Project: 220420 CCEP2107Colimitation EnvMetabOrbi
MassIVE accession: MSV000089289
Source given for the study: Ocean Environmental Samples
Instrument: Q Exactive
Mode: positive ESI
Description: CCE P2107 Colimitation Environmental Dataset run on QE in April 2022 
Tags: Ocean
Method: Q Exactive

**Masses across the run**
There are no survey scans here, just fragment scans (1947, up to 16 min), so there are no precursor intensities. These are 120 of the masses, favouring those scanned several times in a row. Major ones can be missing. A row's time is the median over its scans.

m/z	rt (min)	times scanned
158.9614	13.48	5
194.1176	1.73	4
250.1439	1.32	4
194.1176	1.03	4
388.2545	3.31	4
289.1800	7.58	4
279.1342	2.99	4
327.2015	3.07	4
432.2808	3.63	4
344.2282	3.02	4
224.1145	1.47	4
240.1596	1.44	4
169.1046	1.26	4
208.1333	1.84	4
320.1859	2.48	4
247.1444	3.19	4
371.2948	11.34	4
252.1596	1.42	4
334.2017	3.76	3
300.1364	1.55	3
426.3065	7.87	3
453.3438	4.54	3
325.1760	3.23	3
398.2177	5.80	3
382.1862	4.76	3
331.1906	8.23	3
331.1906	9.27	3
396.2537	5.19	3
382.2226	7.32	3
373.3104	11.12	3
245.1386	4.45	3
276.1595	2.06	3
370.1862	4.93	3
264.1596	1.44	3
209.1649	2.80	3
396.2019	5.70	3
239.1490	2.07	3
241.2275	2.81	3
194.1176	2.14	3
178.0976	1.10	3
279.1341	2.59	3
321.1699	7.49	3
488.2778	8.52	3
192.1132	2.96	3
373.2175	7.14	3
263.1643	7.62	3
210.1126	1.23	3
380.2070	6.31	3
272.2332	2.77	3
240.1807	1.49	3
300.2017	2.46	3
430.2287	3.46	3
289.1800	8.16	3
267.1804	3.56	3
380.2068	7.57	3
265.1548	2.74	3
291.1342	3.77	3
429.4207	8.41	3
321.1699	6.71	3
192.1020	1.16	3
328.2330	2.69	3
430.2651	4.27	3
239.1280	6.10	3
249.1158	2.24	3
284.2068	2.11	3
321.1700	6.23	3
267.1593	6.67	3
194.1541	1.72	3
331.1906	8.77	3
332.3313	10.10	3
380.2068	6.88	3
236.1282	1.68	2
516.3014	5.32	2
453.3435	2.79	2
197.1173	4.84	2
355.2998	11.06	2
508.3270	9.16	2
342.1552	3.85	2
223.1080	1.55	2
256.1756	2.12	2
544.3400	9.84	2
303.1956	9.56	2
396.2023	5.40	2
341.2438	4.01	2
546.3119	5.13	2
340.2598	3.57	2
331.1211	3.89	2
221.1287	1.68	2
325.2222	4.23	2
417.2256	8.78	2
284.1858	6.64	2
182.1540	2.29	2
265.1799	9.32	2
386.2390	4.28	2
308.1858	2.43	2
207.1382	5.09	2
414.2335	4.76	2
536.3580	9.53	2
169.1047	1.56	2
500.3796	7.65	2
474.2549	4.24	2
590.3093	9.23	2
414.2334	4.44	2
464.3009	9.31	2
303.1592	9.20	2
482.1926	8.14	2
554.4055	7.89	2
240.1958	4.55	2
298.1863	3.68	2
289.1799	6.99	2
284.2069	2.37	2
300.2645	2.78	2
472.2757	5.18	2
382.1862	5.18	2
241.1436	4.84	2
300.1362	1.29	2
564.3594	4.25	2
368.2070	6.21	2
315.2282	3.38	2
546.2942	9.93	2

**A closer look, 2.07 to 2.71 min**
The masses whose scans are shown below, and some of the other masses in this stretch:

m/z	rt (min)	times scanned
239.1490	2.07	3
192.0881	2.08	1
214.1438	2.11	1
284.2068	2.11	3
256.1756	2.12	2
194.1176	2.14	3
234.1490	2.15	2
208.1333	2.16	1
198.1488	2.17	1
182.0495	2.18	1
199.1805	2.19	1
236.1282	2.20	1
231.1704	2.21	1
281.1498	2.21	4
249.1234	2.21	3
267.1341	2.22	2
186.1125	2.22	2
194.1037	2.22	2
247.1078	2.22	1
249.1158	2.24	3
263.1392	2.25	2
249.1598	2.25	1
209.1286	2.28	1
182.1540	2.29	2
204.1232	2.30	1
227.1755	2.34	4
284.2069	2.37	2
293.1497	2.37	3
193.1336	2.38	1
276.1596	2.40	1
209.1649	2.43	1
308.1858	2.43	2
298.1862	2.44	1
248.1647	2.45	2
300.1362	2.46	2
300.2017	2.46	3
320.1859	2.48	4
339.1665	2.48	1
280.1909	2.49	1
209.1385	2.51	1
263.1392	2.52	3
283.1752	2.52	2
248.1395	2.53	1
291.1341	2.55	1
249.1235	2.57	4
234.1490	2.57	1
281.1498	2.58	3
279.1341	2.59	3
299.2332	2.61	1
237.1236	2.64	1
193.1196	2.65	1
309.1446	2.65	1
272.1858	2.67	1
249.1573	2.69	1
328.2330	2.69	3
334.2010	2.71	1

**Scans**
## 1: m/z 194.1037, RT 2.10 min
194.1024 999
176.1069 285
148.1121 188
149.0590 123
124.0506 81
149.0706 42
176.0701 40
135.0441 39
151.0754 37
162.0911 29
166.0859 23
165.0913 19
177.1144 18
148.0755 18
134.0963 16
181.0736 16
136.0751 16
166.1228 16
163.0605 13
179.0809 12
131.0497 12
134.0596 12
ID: Tentative composition C8H12N5O+.

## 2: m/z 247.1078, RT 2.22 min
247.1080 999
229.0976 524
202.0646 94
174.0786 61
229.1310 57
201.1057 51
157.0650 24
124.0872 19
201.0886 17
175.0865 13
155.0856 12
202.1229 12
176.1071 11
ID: Likely formula C13H14N2O3 ([M+H]+, ion C13H15N2O3+).
Peak formulas, by exact mass: 157.0650 = C11H9O+ (loss of C2H6N2O2) | 174.0786 = C10H10N2O+• | 229.0976 = C13H13N2O2+ (loss of H2O) | 247.1080 = C13H15N2O3+ precursor

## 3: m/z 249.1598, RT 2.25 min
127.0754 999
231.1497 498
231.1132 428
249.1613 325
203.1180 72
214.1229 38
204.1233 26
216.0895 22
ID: Composition C14H21N2O2+; not identified further.
Peak formulas, by exact mass: 127.0754 = C7H11O2+ (loss of C7H10N2) | 203.1180 = C12H15N2O+ (loss of C2H6O) | 231.1497 = C14H19N2O+ (loss of H2O) | 249.1613 = C14H21N2O2+ precursor

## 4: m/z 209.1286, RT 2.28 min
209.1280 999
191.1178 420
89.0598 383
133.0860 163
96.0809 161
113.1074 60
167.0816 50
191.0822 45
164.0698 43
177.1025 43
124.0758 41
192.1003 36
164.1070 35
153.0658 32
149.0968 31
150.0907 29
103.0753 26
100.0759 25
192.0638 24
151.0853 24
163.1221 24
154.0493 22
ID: Tentative composition C11H17N2O2+. The call may need more than this one scan.
Peak formulas, by exact mass: 96.0809 = C6H10N+ (loss of C5H7NO2) | 100.0759 = C5H10NO+ (loss of C6H7NO) | 103.0753 = C5H11O2+ (loss of C6H6N2) | 113.1074 = C6H13N2+ (loss of C5H4O2) | 124.0758 = C7H10NO+ (loss of C4H7NO) | 149.0968 = C10H13O+ (loss of CH4N2O) | 150.0907 = C9H12NO+ (loss of C2H5NO) | 153.0658 = C7H9N2O2+ (loss of C4H8) | 163.1221 = C10H15N2+ (loss of CH2O2) | 164.0698 = C9H10NO2+ (loss of C2H7N) | 164.1070 = C10H14NO+ (loss of CH3NO) | 167.0816 = C8H11N2O2+ (loss of C3H6) | 177.1025 = C10H13N2O+ (loss of CH4O) | 191.1178 = C11H15N2O+ (loss of H2O) | 209.1280 = C11H17N2O2+ precursor

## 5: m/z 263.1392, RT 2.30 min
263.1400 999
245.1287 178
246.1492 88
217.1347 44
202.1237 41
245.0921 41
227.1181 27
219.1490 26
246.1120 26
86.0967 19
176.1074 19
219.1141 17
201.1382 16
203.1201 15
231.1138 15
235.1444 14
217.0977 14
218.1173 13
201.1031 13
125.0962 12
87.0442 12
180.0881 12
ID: Composition C14H19N2O3+; not identified further.
Peak formulas, by exact mass: 86.0967 = C5H12N+ (loss of C9H7NO3) | 87.0442 = C4H7O2+ (loss of C10H12N2O) | 125.0962 = C8H13O+ (loss of C6H6N2O2) | 176.1074 = C11H14NO+ (loss of C3H5NO2) | 201.1031 = C12H13N2O+ (loss of C2H6O2) | 201.1382 = C13H17N2+ (loss of CH2O3) | 202.1237 = C13H16NO+ (loss of CH3NO2) | 217.0977 = C12H13N2O2+ (loss of C2H6O) | 217.1347 = C13H17N2O+ (loss of CH2O2) | 218.1173 = C13H16NO2+ (loss of CH3NO) | 219.1490 = C13H19N2O+ (loss of CO2) | 227.1181 = C14H15N2O+ (loss of 2 H2O) | 231.1138 = C13H15N2O2+ (loss of CH4O) | 235.1444 = C13H19N2O2+ (loss of CO) | 245.1287 = C14H17N2O2+ (loss of H2O) | 246.1120 = C14H16NO3+ (loss of NH3) | 263.1400 = C14H19N2O3+ precursor

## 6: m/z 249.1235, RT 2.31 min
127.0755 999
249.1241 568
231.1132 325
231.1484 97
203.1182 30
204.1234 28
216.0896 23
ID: Composition C13H17N2O3+; not identified further.
Peak formulas, by exact mass: 127.0755 = C7H11O2+ (loss of C6H6N2O) | 231.1132 = C13H15N2O2+ (loss of H2O) | 249.1241 = C13H17N2O3+ precursor

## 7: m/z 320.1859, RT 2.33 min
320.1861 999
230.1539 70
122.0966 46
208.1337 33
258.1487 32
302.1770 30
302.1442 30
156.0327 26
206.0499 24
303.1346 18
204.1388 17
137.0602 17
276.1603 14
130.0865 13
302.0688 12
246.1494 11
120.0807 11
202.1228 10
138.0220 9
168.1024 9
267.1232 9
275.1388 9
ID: Tentative composition C18H26NO4+.
Peak formulas, by exact mass: 120.0807 = C8H10N+ | 122.0966 = C8H12N+ (loss of C10H14O4) | 130.0865 = C6H12NO2+ (loss of C12H14O2) | 137.0602 = C8H9O2+ (loss of C10H17NO2) | 168.1024 = C9H14NO2+ (loss of C9H12O2) | 202.1228 = C13H16NO+ (loss of C5H10O3) | 204.1388 = C13H18NO+ (loss of C5H8O3) | 208.1337 = C12H18NO2+ (loss of C6H8O2) | 230.1539 = C15H20NO+ (loss of C3H6O3) | 246.1494 = C15H20NO2+ (loss of C3H6O2) | 258.1487 = C16H20NO2+ (loss of C2H6O2) | 276.1603 = C16H22NO3+ (loss of C2H4O) | 320.1861 = C18H26NO4+ precursor

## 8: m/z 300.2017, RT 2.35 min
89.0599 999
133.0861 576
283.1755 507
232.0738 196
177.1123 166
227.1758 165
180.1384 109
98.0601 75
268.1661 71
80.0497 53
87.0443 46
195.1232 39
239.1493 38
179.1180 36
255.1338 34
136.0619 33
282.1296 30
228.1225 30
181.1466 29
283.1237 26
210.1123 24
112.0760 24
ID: [M+NH4]+ of C12H26O7: Hexaethylene glycol, OCCOCCOCCOCCOCCOCCO. Likely class: Organooxygen compounds.
Peak formulas, by exact mass: 87.0443 = C4H7O2+ | 89.0599 = C4H9O2+ | 133.0861 = C6H13O3+ | 180.1384 = C11H18NO+ | 283.1755 = C12H27O7+ (loss of NH3)
Candidates for C12H26O7 [M+NH4]+, with the chance of each: Hexaethylene glycol, OCCOCCOCCOCCOCCOCCO, p=90% | not listed, p=10%

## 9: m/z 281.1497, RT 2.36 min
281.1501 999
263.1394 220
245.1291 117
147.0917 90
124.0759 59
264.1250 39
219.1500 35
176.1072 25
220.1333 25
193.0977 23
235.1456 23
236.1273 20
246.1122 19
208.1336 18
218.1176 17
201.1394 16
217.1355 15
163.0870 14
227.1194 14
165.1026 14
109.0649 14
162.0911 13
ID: Composition C14H21N2O4+; not identified further.
Peak formulas, by exact mass: 109.0649 = C7H9O+ (loss of C7H12N2O3) | 124.0759 = C7H10NO+ (loss of C7H11NO3) | 147.0917 = C9H11N2+ (loss of C5H10O4) | 162.0911 = C10H12NO+ (loss of C4H9NO3) | 163.0870 = C9H11N2O+ (loss of C5H10O3) | 165.1026 = C9H13N2O+ (loss of C5H8O3) | 176.1072 = C11H14NO+ (loss of C3H7NO3) | 193.0977 = C10H13N2O2+ (loss of C4H8O2) | 201.1394 = C13H17N2+ (loss of CH4O4) | 208.1336 = C12H18NO2+ (loss of C2H3NO2) | 218.1176 = C13H16NO2+ (loss of CH5NO2) | 219.1500 = C13H19N2O+ (loss of CH2O3) | 220.1333 = C13H18NO2+ (loss of CH3NO2) | 245.1291 = C14H17N2O2+ (loss of 2 H2O) | 246.1122 = C14H16NO3+ (loss of H2O + NH3) | 263.1394 = C14H19N2O3+ (loss of H2O) | 281.1501 = C14H21N2O4+ precursor

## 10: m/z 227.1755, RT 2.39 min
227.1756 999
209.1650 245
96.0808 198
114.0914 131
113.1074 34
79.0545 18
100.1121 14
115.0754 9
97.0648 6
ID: Composition C12H23N2O2+; not identified further.
Peak formulas, by exact mass: 79.0545 = C6H7+ (loss of C6H16N2O2) | 96.0808 = C6H10N+ (loss of C6H13NO2) | 100.1121 = C6H14N+ (loss of C6H9NO2) | 113.1074 = C6H13N2+ (loss of C6H10O2) | 114.0914 = C6H12NO+ (loss of C6H11NO) | 209.1650 = C12H21N2O+ (loss of H2O) | 227.1756 = C12H23N2O2+ precursor

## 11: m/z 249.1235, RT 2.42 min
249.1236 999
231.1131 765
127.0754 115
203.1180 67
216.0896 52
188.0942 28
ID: Likely formula C13H16N2O3 ([M+H]+, ion C13H17N2O3+).
Peak formulas, by exact mass: 127.0754 = C7H11O2+ (loss of C6H6N2O) | 203.1180 = C12H15N2O+ (loss of CH2O2) | 231.1131 = C13H15N2O2+ (loss of H2O) | 249.1236 = C13H17N2O3+ precursor
Candidates for C13H16N2O3 [M+H]+, with the chance of each: Cc1c(N)c(O)c2c(C)c3n(c2c1O)CCC3O, p=5% | Cc1c(CO)c2c(n1C)C(=O)C=C(N(C)C)C2=O, p=5% | CC1=C(N2CC2)C(=O)C(CCO)=C(N2CC2)C1=O, p=3% | not listed, p=87%

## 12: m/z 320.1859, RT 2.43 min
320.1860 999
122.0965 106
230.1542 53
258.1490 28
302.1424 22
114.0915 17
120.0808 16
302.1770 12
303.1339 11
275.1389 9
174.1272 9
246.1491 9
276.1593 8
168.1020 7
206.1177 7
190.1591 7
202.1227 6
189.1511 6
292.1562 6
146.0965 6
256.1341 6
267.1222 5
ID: Composition C18H26NO4+; not identified further.
Peak formulas, by exact mass: 114.0915 = C6H12NO+ | 120.0808 = C8H10N+ | 122.0965 = C8H12N+ (loss of C10H14O4) | 146.0965 = C10H12N+ (loss of C8H14O4) | 168.1020 = C9H14NO2+ (loss of C9H12O2) | 174.1272 = C12H16N+ (loss of C6H10O4) | 190.1591 = C13H20N+ (loss of C5H6O4) | 202.1227 = C13H16NO+ (loss of C5H10O3) | 206.1177 = C12H16NO2+ (loss of C6H10O2) | 230.1542 = C15H20NO+ (loss of C3H6O3) | 246.1491 = C15H20NO2+ (loss of C3H6O2) | 256.1341 = C16H18NO2+ | 258.1490 = C16H20NO2+ (loss of C2H6O2) | 276.1593 = C16H22NO3+ (loss of C2H4O) | 320.1860 = C18H26NO4+ precursor
Candidates, with the chance of each: CC1=CC2(CCCCN3C(C4CC(C)C(=O)O4)CCC32)OC1=O as [M+H]+, p=32% | Platyphylline, CC=C1CC(C)C(C)(O)C(=O)OCC2CCN3CCC(OC1=O)C23 as [M+H-H2O]+, p=7% | not listed, p=61%

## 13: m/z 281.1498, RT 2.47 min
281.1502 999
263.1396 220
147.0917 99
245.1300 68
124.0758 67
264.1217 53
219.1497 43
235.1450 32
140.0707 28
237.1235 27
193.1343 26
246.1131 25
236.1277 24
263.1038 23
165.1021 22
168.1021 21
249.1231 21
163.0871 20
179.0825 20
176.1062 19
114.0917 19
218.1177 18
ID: Composition C14H21N2O4+; not identified further.
Peak formulas, by exact mass: 114.0917 = C6H12NO+ (loss of C8H9NO3) | 124.0758 = C7H10NO+ (loss of C7H11NO3) | 140.0707 = C7H10NO2+ (loss of C7H11NO2) | 147.0917 = C9H11N2+ (loss of C5H10O4) | 163.0871 = C9H11N2O+ (loss of C5H10O3) | 165.1021 = C9H13N2O+ (loss of C5H8O3) | 168.1021 = C9H14NO2+ (loss of C5H7NO2) | 176.1062 = C11H14NO+ (loss of C3H7NO3) | 179.0825 = C9H11N2O2+ (loss of C5H10O2) | 193.1343 = C11H17N2O+ (loss of C3H4O3) | 218.1177 = C13H16NO2+ (loss of CH5NO2) | 219.1497 = C13H19N2O+ (loss of CH2O3) | 235.1450 = C13H19N2O2+ (loss of CH2O2) | 236.1277 = C13H18NO3+ (loss of CH3NO) | 237.1235 = C12H17N2O3+ (loss of C2H4O) | 246.1131 = C14H16NO3+ (loss of H2O + NH3) | 249.1231 = C13H17N2O3+ (loss of CH4O) | 263.1396 = C14H19N2O3+ (loss of H2O) | 281.1502 = C14H21N2O4+ precursor

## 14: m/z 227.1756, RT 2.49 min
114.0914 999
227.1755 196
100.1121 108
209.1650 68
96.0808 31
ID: Composition C12H23N2O2+; not identified further.
Peak formulas, by exact mass: 100.1121 = C6H14N+ (loss of C6H9NO2) | 114.0914 = C6H12NO+ (loss of C6H11NO) | 209.1650 = C12H21N2O+ (loss of H2O) | 227.1755 = C12H23N2O2+ precursor

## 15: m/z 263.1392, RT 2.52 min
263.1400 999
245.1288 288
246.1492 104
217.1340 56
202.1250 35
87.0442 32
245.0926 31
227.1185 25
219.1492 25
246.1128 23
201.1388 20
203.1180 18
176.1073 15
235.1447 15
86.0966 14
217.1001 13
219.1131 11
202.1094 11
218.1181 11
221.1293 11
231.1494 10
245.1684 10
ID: Composition C14H19N2O3+; not identified further.
Peak formulas, by exact mass: 86.0966 = C5H12N+ (loss of C9H7NO3) | 87.0442 = C4H7O2+ (loss of C10H12N2O) | 176.1073 = C11H14NO+ (loss of C3H5NO2) | 201.1388 = C13H17N2+ (loss of CH2O3) | 203.1180 = C12H15N2O+ (loss of C2H4O2) | 217.1340 = C13H17N2O+ (loss of CH2O2) | 219.1492 = C13H19N2O+ (loss of CO2) | 227.1185 = C14H15N2O+ (loss of 2 H2O) | 235.1447 = C13H19N2O2+ (loss of CO) | 245.1288 = C14H17N2O2+ (loss of H2O) | 246.1128 = C14H16NO3+ (loss of NH3) | 263.1400 = C14H19N2O3+ precursor

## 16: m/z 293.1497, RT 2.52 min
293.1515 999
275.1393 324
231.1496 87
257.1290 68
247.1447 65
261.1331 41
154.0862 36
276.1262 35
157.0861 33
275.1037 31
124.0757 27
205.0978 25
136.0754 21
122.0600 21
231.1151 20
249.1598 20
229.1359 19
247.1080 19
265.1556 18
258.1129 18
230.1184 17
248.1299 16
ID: Composition C15H21N2O4+; not identified further.
Peak formulas, by exact mass: 122.0600 = C7H8NO+ (loss of C8H13NO3) | 124.0757 = C7H10NO+ (loss of C8H11NO3) | 136.0754 = C8H10NO+ (loss of C7H11NO3) | 154.0862 = C8H12NO2+ (loss of C7H9NO2) | 157.0861 = C8H13O3+ (loss of C7H8N2O) | 205.0978 = C11H13N2O2+ (loss of C4H8O2) | 230.1184 = C14H16NO2+ (loss of CH5NO2) | 231.1496 = C14H19N2O+ (loss of CH2O3) | 247.1080 = C13H15N2O3+ (loss of C2H6O) | 247.1447 = C14H19N2O2+ (loss of CH2O2) | 249.1598 = C14H21N2O2+ (loss of CO2) | 257.1290 = C15H17N2O2+ (loss of 2 H2O) | 258.1129 = C15H16NO3+ (loss of H2O + NH3) | 265.1556 = C14H21N2O3+ (loss of CO) | 275.1393 = C15H19N2O3+ (loss of H2O) | 293.1515 = C15H21N2O4+ precursor

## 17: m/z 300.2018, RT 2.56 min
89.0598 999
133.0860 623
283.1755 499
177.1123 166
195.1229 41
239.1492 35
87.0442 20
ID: [M+NH4]+ of C12H26O7: Hexaethylene glycol, OCCOCCOCCOCCOCCOCCO. Likely class: Organooxygen compounds.
Peak formulas, by exact mass: 89.0598 = C4H9O2+ | 133.0860 = C6H13O3+ | 195.1229 = C8H19O5+ (loss of C4H11NO2) | 283.1755 = C12H27O7+ (loss of NH3)
Candidates for C12H26O7 [M+NH4]+, with the chance of each: Hexaethylene glycol, OCCOCCOCCOCCOCCOCCO, p=95% | not listed, p=5%

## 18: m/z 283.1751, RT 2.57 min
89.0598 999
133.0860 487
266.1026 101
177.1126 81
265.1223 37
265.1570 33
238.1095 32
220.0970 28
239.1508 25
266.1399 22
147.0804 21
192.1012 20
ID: This mass peaks at the same time as that of scan 8, and the two masses fit one molecule, C12H26O7, as [M+NH4]+ there and [M+H]+ here. Putatively Hexaethylene glycol (C12H26O7, [M+H]+): OCCOCCOCCOCCOCCOCCO. Compound class: Organooxygen compounds.
Peak formulas, by exact mass: 89.0598 = C4H9O2+ (loss of C8H18O5) | 133.0860 = C6H13O3+ (loss of C6H14O4) | 177.1126 = C8H17O4+ (loss of C4H10O3)

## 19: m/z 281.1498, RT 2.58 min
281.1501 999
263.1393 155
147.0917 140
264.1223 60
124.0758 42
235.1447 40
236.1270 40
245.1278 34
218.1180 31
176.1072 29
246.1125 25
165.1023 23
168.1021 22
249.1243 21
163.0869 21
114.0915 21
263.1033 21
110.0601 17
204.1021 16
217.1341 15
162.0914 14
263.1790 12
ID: Composition C14H21N2O4+; not identified further.
Peak formulas, by exact mass: 110.0601 = C6H8NO+ (loss of C8H13NO3) | 114.0915 = C6H12NO+ (loss of C8H9NO3) | 124.0758 = C7H10NO+ (loss of C7H11NO3) | 147.0917 = C9H11N2+ (loss of C5H10O4) | 162.0914 = C10H12NO+ (loss of C4H9NO3) | 163.0869 = C9H11N2O+ (loss of C5H10O3) | 165.1023 = C9H13N2O+ (loss of C5H8O3) | 168.1021 = C9H14NO2+ (loss of C5H7NO2) | 176.1072 = C11H14NO+ (loss of C3H7NO3) | 204.1021 = C12H14NO2+ (loss of C2H7NO2) | 217.1341 = C13H17N2O+ (loss of CH2O2 + H2O) | 218.1180 = C13H16NO2+ (loss of CH5NO2) | 235.1447 = C13H19N2O2+ (loss of CH2O2) | 245.1278 = C14H17N2O2+ (loss of 2 H2O) | 246.1125 = C14H16NO3+ (loss of H2O + NH3) | 249.1243 = C13H17N2O3+ (loss of CH4O) | 263.1393 = C14H19N2O3+ (loss of H2O) | 264.1223 = C14H18NO4+ (loss of NH3) | 281.1501 = C14H21N2O4+ precursor

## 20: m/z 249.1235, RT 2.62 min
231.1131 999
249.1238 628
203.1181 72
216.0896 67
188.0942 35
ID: Likely formula C13H16N2O3 ([M+H]+, ion C13H17N2O3+).
Peak formulas, by exact mass: 203.1181 = C12H15N2O+ (loss of CH2O2) | 231.1131 = C13H15N2O2+ (loss of H2O) | 249.1238 = C13H17N2O3+ precursor
Candidates for C13H16N2O3 [M+H]+, with the chance of each: Cc1c(N)c(O)c2c(C)c3n(c2c1O)CCC3O, p=5% | Cc1c(CO)c2c(n1C)C(=O)C=C(N(C)C)C2=O, p=5% | CC1=C(N2CC2)C(=O)C(CCO)=C(N2CC2)C1=O, p=3% | not listed, p=87%

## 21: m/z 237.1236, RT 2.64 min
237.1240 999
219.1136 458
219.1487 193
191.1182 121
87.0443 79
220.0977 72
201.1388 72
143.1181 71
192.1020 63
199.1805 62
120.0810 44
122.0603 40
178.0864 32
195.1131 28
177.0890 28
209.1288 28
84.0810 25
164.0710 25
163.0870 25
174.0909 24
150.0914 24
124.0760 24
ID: Composition C12H17N2O3+; not identified further.
Peak formulas, by exact mass: 84.0810 = C5H10N+ (loss of C7H7NO3) | 87.0443 = C4H7O2+ (loss of C8H10N2O) | 120.0810 = C8H10N+ (loss of C4H7NO3) | 122.0603 = C7H8NO+ (loss of C5H9NO2) | 124.0760 = C7H10NO+ (loss of C5H7NO2) | 150.0914 = C9H12NO+ (loss of C3H5NO2) | 163.0870 = C9H11N2O+ (loss of C3H6O2) | 164.0710 = C9H10NO2+ (loss of C3H7NO) | 174.0909 = C11H12NO+ (loss of CH5NO2) | 178.0864 = C10H12NO2+ (loss of C2H5NO) | 191.1182 = C11H15N2O+ (loss of CH2O2) | 192.1020 = C11H14NO2+ (loss of CH3NO) | 195.1131 = C10H15N2O2+ (loss of C2H2O) | 209.1288 = C11H17N2O2+ (loss of CO) | 219.1136 = C12H15N2O2+ (loss of H2O) | 220.0977 = C12H14NO3+ (loss of NH3) | 237.1240 = C12H17N2O3+ precursor

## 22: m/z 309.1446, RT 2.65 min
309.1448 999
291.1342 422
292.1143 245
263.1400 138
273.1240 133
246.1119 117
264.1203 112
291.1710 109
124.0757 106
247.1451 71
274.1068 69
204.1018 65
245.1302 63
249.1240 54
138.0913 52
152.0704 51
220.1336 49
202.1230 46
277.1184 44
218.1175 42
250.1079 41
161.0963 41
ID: Composition C15H21N2O5+; not identified further.
Peak formulas, by exact mass: 124.0757 = C7H10NO+ (loss of C8H11NO4) | 138.0913 = C8H12NO+ (loss of C7H9NO4) | 152.0704 = C8H10NO2+ (loss of C7H11NO3) | 161.0963 = C11H13O+ (loss of C4H8N2O4) | 202.1230 = C13H16NO+ (loss of C2H5NO4) | 204.1018 = C12H14NO2+ (loss of C3H7NO3) | 218.1175 = C13H16NO2+ (loss of C2H5NO3) | 220.1336 = C13H18NO2+ (loss of C2H3NO3) | 246.1119 = C14H16NO3+ (loss of CH5NO2) | 247.1451 = C14H19N2O2+ (loss of CH2O3) | 249.1240 = C13H17N2O3+ (loss of C2H4O2) | 250.1079 = C13H16NO4+ (loss of C2H5NO) | 263.1400 = C14H19N2O3+ (loss of CH2O2) | 273.1240 = C15H17N2O3+ (loss of 2 H2O) | 274.1068 = C15H16NO4+ (loss of H2O + NH3) | 277.1184 = C14H17N2O4+ (loss of CH4O) | 291.1342 = C15H19N2O4+ (loss of H2O) | 309.1448 = C15H21N2O5+ precursor

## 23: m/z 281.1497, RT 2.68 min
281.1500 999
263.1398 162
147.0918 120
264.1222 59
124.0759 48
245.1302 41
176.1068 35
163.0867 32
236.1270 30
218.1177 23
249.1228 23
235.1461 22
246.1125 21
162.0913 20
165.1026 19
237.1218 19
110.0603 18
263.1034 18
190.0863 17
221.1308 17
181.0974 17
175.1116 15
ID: Composition C14H21N2O4+; not identified further.
Peak formulas, by exact mass: 110.0603 = C6H8NO+ (loss of C8H13NO3) | 124.0759 = C7H10NO+ (loss of C7H11NO3) | 147.0918 = C9H11N2+ (loss of C5H10O4) | 162.0913 = C10H12NO+ (loss of C4H9NO3) | 163.0867 = C9H11N2O+ (loss of C5H10O3) | 165.1026 = C9H13N2O+ (loss of C5H8O3) | 175.1116 = C12H15O+ (loss of C2H6N2O3) | 176.1068 = C11H14NO+ (loss of C3H7NO3) | 181.0974 = C9H13N2O2+ (loss of C5H8O2) | 190.0863 = C11H12NO2+ (loss of C3H9NO2) | 218.1177 = C13H16NO2+ (loss of CH5NO2) | 246.1125 = C14H16NO3+ (loss of H2O + NH3) | 249.1228 = C13H17N2O3+ (loss of CH4O) | 263.1398 = C14H19N2O3+ (loss of H2O) | 281.1500 = C14H21N2O4+ precursor

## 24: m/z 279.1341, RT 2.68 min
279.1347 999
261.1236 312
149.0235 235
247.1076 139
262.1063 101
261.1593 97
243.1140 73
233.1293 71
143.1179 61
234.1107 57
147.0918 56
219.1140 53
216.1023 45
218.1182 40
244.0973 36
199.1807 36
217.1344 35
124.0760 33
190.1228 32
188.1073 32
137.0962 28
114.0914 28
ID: Composition C14H19N2O4+; not identified further.
Peak formulas, by exact mass: 114.0914 = C6H12NO+ (loss of C8H7NO3) | 124.0760 = C7H10NO+ (loss of C7H9NO3) | 137.0962 = C9H13O+ (loss of C5H6N2O3) | 143.1179 = C7H15N2O+ (loss of C7H4O3) | 147.0918 = C9H11N2+ (loss of C5H8O4) | 149.0235 = C8H5O3+ (loss of C6H14N2O) | 188.1073 = C12H14NO+ (loss of C2H5NO3) | 190.1228 = C12H16NO+ (loss of C2H3NO3) | 216.1023 = C13H14NO2+ (loss of CH5NO2) | 217.1344 = C13H17N2O+ (loss of CH2O3) | 218.1182 = C13H16NO2+ (loss of CH3NO2) | 219.1140 = C12H15N2O2+ (loss of C2H4O2) | 233.1293 = C13H17N2O2+ (loss of CH2O2) | 243.1140 = C14H15N2O2+ (loss of 2 H2O) | 244.0973 = C14H14NO3+ (loss of H2O + NH3) | 247.1076 = C13H15N2O3+ (loss of CH4O) | 261.1236 = C14H17N2O3+ (loss of H2O) | 279.1347 = C14H19N2O4+ precursor

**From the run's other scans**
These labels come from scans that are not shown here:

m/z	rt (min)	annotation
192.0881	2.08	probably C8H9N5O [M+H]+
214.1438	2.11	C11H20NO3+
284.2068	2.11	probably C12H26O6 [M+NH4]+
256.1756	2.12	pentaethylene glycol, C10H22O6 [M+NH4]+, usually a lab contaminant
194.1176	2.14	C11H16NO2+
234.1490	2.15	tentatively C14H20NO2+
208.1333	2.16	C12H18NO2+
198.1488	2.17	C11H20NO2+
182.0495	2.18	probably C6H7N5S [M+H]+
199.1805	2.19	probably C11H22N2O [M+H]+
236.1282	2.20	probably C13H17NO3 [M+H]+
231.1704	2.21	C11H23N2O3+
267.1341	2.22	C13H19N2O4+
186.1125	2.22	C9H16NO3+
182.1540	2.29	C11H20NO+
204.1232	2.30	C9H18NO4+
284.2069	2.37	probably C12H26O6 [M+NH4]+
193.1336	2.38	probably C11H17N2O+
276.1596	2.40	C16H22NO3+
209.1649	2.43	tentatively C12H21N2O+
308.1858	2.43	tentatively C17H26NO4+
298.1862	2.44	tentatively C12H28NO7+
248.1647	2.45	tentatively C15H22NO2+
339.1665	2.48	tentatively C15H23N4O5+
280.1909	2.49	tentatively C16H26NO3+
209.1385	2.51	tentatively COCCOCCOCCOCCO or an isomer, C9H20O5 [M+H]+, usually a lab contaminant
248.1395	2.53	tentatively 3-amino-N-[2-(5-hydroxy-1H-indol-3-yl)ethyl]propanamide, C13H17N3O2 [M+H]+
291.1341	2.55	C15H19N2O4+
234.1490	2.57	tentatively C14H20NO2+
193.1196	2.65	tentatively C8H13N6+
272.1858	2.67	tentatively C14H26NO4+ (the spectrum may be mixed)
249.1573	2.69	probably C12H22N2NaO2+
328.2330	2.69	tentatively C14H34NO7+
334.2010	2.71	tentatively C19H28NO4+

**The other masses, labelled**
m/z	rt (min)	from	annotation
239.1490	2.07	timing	probably [M+H]+ of the molecule that gives 256.1756 (pentaethylene glycol), usually a lab contaminant
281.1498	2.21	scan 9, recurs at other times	C14H21N2O4+ (perhaps background, or a peak's tail)
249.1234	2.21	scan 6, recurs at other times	C13H17N2O3+ (perhaps background, or a peak's tail)
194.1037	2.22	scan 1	tentatively C8H12N5O+
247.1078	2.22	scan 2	probably C13H14N2O3 [M+H]+
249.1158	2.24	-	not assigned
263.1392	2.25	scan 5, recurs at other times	C14H19N2O3+ (perhaps background, or a peak's tail)
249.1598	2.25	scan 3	C14H21N2O2+
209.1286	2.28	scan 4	tentatively C11H17N2O2+
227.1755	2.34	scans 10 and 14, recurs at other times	C12H23N2O2+ (perhaps background, or a peak's tail)
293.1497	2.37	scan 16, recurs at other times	C15H21N2O4+ (perhaps background, or a peak's tail)
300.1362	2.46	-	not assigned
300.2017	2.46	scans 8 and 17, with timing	probably [M+NH4]+ of the molecule that gives 283.1752 (putatively Hexaethylene glycol), usually a lab contaminant
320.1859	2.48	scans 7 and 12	tentatively C18H26NO4+
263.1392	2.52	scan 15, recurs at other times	C14H19N2O3+ (perhaps background, or a peak's tail)
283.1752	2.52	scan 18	putatively Hexaethylene glycol, C12H26O7 [M+H]+, usually a lab contaminant
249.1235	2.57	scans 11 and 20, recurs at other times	probably C13H16N2O3 [M+H]+ (perhaps background, or a peak's tail)
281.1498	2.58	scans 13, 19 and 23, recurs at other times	C14H21N2O4+ (perhaps background, or a peak's tail)
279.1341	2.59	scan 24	C14H19N2O4+
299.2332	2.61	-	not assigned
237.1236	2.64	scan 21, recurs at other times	C12H17N2O3+ (perhaps background, or a peak's tail)
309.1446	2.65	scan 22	C15H21N2O5+

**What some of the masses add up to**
- At 2.12 min, 2 masses probably come from one molecule, pentaethylene glycol (C10H22O6), usually a lab contaminant: 256.1756 [M+NH4]+ and 239.1490 [M+H]+.
- At 2.52 min, 2 masses probably come from one molecule, putatively Hexaethylene glycol (C12H26O7), usually a lab contaminant: 283.1752 [M+H]+ and 300.2017 [M+NH4]+.